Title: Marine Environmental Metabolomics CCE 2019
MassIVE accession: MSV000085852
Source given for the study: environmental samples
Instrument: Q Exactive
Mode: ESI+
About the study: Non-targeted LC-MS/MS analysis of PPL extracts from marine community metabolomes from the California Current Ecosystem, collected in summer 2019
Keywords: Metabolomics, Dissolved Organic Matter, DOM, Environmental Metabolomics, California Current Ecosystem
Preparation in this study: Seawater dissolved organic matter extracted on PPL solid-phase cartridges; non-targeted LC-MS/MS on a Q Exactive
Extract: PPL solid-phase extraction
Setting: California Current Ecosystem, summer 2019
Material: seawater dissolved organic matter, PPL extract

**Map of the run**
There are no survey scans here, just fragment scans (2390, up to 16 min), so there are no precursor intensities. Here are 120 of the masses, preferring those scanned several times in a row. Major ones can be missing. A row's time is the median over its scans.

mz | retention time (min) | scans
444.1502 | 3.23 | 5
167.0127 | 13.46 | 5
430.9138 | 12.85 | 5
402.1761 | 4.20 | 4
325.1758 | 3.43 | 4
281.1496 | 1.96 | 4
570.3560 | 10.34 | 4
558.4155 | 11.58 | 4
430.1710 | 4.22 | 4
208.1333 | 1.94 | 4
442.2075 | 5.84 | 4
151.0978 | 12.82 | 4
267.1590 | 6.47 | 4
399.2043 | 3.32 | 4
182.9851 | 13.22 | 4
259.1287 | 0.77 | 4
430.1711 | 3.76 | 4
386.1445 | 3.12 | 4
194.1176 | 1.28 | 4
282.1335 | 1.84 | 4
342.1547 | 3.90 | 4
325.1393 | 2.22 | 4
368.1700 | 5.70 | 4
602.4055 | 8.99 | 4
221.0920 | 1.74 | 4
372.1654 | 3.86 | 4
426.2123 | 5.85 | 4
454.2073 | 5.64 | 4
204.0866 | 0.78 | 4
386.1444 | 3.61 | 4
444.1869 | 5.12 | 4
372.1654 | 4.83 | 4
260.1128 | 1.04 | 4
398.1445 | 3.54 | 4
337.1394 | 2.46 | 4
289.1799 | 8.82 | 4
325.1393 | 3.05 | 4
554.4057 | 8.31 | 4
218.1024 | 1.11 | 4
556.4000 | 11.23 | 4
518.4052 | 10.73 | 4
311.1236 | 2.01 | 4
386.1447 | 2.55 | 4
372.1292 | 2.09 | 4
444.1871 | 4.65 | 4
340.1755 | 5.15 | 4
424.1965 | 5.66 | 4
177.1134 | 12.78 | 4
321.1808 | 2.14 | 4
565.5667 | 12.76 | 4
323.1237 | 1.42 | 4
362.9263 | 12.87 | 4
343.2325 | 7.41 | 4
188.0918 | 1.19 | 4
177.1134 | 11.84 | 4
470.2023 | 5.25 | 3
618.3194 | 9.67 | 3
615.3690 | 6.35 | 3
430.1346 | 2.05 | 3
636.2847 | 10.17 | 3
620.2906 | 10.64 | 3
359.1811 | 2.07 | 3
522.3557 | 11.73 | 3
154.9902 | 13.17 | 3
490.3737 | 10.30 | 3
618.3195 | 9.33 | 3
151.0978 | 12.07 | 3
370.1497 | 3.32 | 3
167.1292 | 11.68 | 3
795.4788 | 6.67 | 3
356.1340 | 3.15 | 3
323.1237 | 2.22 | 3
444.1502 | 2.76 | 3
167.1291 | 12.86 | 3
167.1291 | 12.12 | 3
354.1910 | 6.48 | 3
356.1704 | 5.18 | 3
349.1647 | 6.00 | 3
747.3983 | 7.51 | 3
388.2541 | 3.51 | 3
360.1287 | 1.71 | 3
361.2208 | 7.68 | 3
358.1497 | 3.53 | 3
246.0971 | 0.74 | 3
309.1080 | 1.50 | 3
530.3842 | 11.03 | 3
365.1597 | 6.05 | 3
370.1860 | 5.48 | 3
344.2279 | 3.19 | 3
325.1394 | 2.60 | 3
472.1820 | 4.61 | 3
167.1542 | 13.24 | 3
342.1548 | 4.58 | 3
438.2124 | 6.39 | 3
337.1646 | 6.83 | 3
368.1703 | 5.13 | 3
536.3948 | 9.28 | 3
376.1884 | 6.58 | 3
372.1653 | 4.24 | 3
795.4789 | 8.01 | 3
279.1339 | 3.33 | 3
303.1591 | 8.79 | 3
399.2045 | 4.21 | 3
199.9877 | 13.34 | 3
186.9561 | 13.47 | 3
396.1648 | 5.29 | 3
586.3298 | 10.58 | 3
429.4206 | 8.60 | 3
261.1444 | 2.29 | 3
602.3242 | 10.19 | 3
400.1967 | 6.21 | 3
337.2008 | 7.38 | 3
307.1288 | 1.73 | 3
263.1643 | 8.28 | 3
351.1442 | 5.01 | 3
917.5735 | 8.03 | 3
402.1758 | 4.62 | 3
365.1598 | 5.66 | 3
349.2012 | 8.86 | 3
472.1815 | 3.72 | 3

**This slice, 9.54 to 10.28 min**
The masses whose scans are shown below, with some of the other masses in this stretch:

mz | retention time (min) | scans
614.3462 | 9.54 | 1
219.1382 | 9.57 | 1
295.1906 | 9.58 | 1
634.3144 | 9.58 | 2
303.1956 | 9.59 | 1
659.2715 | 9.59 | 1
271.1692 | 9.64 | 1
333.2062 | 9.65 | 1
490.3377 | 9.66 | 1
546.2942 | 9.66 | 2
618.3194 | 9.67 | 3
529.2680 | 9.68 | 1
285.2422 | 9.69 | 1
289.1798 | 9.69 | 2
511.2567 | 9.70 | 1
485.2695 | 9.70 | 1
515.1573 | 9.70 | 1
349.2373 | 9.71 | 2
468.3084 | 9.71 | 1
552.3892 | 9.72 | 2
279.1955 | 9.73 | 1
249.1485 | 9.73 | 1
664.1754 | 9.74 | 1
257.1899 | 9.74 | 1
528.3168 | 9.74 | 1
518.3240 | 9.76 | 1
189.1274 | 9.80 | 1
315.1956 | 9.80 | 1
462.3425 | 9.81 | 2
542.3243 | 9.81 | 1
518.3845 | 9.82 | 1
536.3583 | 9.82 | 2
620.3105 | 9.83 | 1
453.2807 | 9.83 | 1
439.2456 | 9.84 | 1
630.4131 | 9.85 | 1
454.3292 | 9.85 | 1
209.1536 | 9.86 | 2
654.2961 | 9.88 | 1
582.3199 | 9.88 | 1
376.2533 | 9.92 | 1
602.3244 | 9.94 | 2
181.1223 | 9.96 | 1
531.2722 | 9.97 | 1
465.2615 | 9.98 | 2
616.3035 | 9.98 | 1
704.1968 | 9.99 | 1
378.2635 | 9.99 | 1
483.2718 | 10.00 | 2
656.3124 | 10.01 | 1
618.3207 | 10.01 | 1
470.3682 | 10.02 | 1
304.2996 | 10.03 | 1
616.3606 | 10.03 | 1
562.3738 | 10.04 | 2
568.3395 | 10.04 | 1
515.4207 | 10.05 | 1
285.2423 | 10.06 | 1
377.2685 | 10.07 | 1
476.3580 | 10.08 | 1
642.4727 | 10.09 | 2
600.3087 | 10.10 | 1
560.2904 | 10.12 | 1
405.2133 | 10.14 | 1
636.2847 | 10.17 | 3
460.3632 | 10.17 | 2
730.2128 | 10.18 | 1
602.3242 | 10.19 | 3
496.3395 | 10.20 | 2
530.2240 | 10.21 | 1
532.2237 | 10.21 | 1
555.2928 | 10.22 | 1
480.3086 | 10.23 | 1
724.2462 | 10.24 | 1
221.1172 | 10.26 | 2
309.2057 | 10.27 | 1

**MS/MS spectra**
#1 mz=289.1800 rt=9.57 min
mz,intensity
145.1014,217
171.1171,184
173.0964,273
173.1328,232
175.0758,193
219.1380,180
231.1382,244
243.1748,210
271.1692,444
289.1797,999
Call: The ion is C18H25O3+. Likely class: Prenol lipids.
Structure candidates for C18H24O3 [M+H]+, most likely first:
CC(=O)C=CC=C(C)C=CC1=C(C)C(=O)C(O)CC1(C)C, p=0.11
other, p=0.89

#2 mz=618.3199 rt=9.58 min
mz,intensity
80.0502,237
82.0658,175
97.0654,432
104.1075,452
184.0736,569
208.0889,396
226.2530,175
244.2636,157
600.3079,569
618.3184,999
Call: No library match. No confident formula. Low-mass fragments fit 104.1075 C5H14NO+, 97.0654 C6H9O+, 82.0658 C5H8N+, 80.0502 C5H6N+. Often a marker: 104.1075 (choline); isomers are possible.

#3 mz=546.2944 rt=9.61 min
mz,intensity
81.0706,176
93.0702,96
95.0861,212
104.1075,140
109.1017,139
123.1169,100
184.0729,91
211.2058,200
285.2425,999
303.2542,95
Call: A weak lead: SQMG 14:0, C23H44O11S, [M+NH4]+.

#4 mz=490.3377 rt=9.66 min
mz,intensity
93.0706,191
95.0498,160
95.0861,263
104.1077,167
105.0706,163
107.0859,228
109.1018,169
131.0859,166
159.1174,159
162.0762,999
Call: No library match. Candidate ion formulas, none certain: C25H48NO8+, score 0.79. Assuming C25H48NO8+: fragments: 162.0762 C6H12NO4+, 131.0859 C10H11+, 109.1018 C8H13+, 107.0859 C8H11+, 95.0861 C7H11+, 93.0706 C7H9+.

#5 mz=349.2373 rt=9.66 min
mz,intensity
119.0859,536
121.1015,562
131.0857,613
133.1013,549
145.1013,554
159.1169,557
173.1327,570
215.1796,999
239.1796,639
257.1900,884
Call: The ion is C21H33O4+.

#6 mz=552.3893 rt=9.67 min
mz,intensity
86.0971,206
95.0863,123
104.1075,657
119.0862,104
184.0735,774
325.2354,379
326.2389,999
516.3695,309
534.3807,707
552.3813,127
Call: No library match. No confident formula. Losses from the precursor: H2O to 534.3807, 2 H2O to 516.3695. Low-mass fragments fit 119.0862 C9H11+, 104.1075 C5H14NO+, 95.0863 C7H11+, 86.0971 C5H12N+. Often a marker: 104.1075 (choline); isomers are possible.

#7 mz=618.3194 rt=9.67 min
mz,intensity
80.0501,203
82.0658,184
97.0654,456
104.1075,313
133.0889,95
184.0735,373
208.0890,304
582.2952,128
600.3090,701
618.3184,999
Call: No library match. No confident formula. Low-mass fragments fit 104.1075 C5H14NO+, 97.0654 C6H9O+, 82.0658 C5H8N+, 80.0501 C5H6N+. Often a marker: 104.1075 (choline); isomers are possible.

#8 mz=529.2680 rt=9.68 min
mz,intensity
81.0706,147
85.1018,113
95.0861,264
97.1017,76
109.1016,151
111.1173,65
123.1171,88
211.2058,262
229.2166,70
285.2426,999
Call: Elutes with scan 3, and together they fit one molecule, C23H44O11S, as [M+NH4]+ there and [M+H]+ here. Probably SQMG 14:0, C23H44O11S, as [M+H]+.

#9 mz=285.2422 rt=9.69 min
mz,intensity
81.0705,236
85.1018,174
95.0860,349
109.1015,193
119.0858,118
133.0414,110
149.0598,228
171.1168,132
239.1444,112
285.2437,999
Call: The ion is C17H33O3+.

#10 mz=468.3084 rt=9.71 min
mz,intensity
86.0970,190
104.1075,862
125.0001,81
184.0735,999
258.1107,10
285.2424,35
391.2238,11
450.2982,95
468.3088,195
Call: Assigned ions: 450.2982 C22H45NO6P+, 184.0735 C5H15NO4P+, 125.0001 C2H6O4P+, 104.1075 C5H14NO+, 86.0970 C5H12N+. Level 3: LPC 14:0 | C22H46NO7P | [M+H]+.

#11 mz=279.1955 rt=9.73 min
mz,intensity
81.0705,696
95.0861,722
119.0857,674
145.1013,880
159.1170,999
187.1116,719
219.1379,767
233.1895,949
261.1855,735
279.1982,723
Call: Assigned product ions: 219.1379 C14H19O2+, 159.1170 C12H15+. The ion is C17H27O3+.

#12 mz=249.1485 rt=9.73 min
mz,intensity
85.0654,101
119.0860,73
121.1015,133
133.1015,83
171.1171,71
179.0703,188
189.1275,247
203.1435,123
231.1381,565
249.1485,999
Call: Peaks explained: 231.1381 C15H19O2+, 189.1275 C13H17O+, 179.0703 C10H11O3+, 121.1015 C9H13+. Ion C15H21O3+, likely [M+H]+ of C15H20O3; structure open.

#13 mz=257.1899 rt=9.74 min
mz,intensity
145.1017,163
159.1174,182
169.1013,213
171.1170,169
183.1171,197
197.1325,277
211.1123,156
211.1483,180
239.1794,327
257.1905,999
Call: Fragment formulas: 239.1794 C18H23+, 211.1483 C16H19+, 197.1325 C15H17+, 183.1171 C14H15+, 169.1013 C13H13+, 159.1174 C12H15+. The ion is C18H25O+.

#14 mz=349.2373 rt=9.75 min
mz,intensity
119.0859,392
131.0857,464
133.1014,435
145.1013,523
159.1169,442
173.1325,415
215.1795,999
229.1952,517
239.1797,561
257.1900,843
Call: The ion is C21H33O4+.

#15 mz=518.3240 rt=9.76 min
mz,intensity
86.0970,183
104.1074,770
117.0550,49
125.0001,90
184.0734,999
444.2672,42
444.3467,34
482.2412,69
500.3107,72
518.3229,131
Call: Lipid: LPC 18:3 (C26H48NO7P, [M+H]+).

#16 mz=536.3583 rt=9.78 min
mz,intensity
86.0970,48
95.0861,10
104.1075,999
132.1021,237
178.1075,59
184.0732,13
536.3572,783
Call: Likely LDGCC 20:5, CCC=CCC=CCC=CCC=CCC=CCCCC(=O)OCC(O)COC(OCC[N+](C)(C)C)C(=O)[O-] or a close isomer (C30H49NO7, [M+H]+). This scan alone may not settle the call.

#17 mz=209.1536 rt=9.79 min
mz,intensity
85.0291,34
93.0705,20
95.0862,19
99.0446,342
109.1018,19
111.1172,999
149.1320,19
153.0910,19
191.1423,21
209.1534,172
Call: Assigned product ions: 111.1172 C8H15+, 99.0446 C5H7O2+. The ion is C13H21O2+.

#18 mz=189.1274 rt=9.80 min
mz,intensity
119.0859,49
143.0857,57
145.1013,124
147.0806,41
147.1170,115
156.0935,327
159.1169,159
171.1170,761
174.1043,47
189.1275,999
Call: The ion is C13H17O+.

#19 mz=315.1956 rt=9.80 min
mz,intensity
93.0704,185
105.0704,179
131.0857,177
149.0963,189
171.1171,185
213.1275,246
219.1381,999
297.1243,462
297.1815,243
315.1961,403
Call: The ion is C20H27O3+.

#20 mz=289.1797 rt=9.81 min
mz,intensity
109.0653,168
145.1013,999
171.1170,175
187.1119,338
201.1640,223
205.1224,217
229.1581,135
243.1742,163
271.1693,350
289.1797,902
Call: The ion is C18H25O3+.

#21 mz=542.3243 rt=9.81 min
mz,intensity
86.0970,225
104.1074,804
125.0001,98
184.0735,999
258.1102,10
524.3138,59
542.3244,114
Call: Fragments are those of a lysophosphatidylcholine. Mass fits LPC 20:5, C28H48NO7P, as [M+H]+. Double-bond position and branching are not determined.

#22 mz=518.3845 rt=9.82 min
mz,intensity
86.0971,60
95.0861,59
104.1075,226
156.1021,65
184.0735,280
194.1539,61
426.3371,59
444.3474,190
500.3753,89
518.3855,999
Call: Level 4: C31H52NO5+.

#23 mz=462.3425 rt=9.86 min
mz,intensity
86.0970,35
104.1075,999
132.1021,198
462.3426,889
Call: Peaks explained: 132.1021 C6H14NO2+, 104.1075 C5H14NO+. [M+H]+ of C24H47NO7; a weak lead is LDGCC 14:0, CCCCCCCCCCCCCC(=O)OCC(O)COC(OCC[N+](C)(C)C)C(=O)[O-] or something close to it.

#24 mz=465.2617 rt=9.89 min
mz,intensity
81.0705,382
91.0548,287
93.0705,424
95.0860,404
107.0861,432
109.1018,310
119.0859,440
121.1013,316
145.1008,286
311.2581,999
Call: Ion formula probably C22H42O8P+. This scan alone may not settle the call.

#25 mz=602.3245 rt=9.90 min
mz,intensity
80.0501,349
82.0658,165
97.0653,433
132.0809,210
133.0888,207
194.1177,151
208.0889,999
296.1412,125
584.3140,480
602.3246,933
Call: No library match. No confident formula. Low-mass fragments fit 132.0809 C9H10N+, 97.0653 C6H9O+, 82.0658 C5H8N+, 80.0501 C5H6N+.

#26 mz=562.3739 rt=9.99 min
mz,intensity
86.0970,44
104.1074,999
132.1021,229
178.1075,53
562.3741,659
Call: Peaks explained: 178.1075 C7H16NO4+, 132.1021 C6H14NO2+, 104.1074 C5H14NO+. [M+H]+ of C32H51NO7; a weak lead is LDGCC 22:6, CCC=CCC=CCC=CCC=CCC=CCC=CCCC(=O)OCC(O)COC(OCC[N+](C)(C)C)C(=O)[O-] or something close to it. Likely class: Glycerolipids.

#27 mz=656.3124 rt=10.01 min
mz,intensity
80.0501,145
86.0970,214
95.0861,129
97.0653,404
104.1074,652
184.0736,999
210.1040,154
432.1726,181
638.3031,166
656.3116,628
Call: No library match. No confident formula. Losses from the precursor: H2O to 638.3031. Low-mass fragments fit 104.1074 C5H14NO+, 97.0653 C6H9O+, 95.0861 C7H11+, 86.0970 C5H12N+, 80.0501 C5H6N+. Often a marker: 104.1074 (choline); isomers are possible.

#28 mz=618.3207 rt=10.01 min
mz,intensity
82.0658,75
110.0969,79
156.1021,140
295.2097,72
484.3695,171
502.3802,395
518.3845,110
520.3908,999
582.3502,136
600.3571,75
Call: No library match. No confident formula. Low-mass fragments fit 156.1021 C8H14NO2+, 110.0969 C7H12N+, 82.0658 C5H8N+.

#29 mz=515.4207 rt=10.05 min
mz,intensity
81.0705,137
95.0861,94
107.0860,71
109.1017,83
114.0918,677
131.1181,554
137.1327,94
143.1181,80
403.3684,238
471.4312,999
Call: Ion C32H55N2O3+, likely [M+H]+ of C32H54N2O3; structure open. Likely class: Prenol lipids.

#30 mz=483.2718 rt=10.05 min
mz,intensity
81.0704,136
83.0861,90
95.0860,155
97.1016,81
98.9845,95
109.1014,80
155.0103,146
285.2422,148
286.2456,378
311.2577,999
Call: The ion is C22H44O9P+.

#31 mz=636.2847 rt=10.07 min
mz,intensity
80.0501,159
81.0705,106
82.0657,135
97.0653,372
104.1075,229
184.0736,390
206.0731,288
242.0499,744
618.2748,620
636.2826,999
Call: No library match. No confident formula. Low-mass fragments fit 104.1075 C5H14NO+, 97.0653 C6H9O+, 82.0657 C5H8N+, 81.0705 C6H9+, 80.0501 C5H6N+. Often a marker: 104.1075 (choline); isomers are possible.

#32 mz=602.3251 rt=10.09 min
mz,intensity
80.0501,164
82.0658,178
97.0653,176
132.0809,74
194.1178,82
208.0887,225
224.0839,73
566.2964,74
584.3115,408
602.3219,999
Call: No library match. No confident formula. Low-mass fragments fit 132.0809 C9H10N+, 97.0653 C6H9O+, 82.0658 C5H8N+, 80.0501 C5H6N+.

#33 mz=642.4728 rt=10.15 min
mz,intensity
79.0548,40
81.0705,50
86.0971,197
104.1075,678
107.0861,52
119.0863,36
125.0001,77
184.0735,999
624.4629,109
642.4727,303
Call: Peaks explained: 624.4629 C39H62NO5+, 107.0861 C8H11+, 104.1075 C5H14NO+, 86.0971 C5H12N+, 81.0705 C6H9+. Formula only (level 4): ion C39H64NO6+; adduct uncertain.

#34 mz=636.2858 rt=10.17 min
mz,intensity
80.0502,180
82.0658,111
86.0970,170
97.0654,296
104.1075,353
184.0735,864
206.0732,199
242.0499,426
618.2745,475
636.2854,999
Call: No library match. No confident formula. Low-mass fragments fit 104.1075 C5H14NO+, 97.0654 C6H9O+, 86.0970 C5H12N+, 82.0658 C5H8N+, 80.0502 C5H6N+. Often a marker: 104.1075 (choline); isomers are possible.

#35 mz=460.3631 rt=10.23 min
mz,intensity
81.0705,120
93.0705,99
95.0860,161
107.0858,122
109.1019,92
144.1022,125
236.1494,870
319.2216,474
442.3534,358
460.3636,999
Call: [M+H]+ of LDGTS 15:0, C25H49NO6 (rule-based lipid annotation).

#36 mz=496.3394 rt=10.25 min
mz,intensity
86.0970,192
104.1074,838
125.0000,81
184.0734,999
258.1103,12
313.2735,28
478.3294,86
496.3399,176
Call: Peaks explained: 184.0734 C5H15NO4P+, 104.1074 C5H14NO+. LPC 16:0, C24H50NO7P, [M+H]+; lysophosphatidylcholine by its class-specific fragments.

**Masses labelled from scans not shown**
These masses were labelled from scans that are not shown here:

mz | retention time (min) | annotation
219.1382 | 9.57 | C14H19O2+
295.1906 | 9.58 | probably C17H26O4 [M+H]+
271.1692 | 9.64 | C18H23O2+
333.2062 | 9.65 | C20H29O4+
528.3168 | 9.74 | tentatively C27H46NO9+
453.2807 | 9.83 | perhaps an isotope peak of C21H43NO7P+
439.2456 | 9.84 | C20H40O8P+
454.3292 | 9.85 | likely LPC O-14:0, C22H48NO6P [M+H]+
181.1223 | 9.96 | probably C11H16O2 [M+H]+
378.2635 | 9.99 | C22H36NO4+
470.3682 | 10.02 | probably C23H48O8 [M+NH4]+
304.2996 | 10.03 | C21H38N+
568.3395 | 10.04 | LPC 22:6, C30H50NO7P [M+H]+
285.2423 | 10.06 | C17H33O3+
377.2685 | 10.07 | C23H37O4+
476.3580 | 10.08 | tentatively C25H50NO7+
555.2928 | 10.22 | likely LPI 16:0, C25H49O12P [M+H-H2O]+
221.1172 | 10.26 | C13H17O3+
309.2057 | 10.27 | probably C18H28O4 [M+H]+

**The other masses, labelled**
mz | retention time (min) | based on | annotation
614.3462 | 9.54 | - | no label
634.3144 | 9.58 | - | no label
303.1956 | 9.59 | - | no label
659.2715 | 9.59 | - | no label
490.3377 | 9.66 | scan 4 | no label
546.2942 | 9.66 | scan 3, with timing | probably [M+NH4]+ of the molecule that gives 529.2680 (likely SQMG 14:0)
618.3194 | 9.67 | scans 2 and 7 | no label
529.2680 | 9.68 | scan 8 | likely SQMG 14:0, C23H44O11S [M+H]+
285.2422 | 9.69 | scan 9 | C17H33O3+
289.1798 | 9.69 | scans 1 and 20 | C18H25O3+
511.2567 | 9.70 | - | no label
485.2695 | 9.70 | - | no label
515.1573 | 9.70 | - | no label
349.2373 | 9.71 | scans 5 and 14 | C21H33O4+
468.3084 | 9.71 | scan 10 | LPC 14:0, C22H46NO7P [M+H]+
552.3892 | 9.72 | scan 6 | no label
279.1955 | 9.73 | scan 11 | C17H27O3+
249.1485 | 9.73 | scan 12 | probably C15H20O3 [M+H]+
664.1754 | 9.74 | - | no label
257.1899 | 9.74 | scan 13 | C18H25O+
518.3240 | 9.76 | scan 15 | LPC 18:3, C26H48NO7P [M+H]+
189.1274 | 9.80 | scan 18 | C13H17O+
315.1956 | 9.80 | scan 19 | C20H27O3+
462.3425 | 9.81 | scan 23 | tentatively LDGCC 14:0 or an isomer, C24H47NO7 [M+H]+
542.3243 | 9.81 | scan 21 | LPC 20:5, C28H48NO7P [M+H]+
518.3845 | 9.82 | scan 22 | C31H52NO5+
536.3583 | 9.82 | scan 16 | likely LDGCC 20:5 or an isomer, C30H49NO7 [M+H]+
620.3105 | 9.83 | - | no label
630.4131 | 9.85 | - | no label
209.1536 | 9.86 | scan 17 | C13H21O2+
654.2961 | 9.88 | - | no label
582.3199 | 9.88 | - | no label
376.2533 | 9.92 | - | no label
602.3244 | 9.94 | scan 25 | no label
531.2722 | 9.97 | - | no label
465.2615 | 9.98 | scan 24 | tentatively C22H42O8P+
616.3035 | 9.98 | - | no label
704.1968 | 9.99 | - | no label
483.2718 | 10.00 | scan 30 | probably C22H44O9P+
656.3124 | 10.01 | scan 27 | no label
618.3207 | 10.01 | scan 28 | no label
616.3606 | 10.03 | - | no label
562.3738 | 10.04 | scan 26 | tentatively LDGCC 22:6 or an isomer, C32H51NO7 [M+H]+
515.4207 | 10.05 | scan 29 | probably C32H54N2O3 [M+H]+
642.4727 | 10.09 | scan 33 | C39H64NO6+
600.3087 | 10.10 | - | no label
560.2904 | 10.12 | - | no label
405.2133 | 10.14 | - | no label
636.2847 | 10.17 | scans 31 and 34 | no label
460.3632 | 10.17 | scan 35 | LDGTS 15:0, C25H49NO6 [M+H]+
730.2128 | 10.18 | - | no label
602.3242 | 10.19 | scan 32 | no label
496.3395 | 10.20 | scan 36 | LPC 16:0, C24H50NO7P [M+H]+
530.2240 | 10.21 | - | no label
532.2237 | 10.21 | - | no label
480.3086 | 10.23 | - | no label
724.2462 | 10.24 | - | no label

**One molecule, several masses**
- At 9.68 min, 2 masses probably come from one molecule, likely SQMG 14:0 (C23H44O11S): 529.2680 [M+H]+ and 546.2942 [M+NH4]+.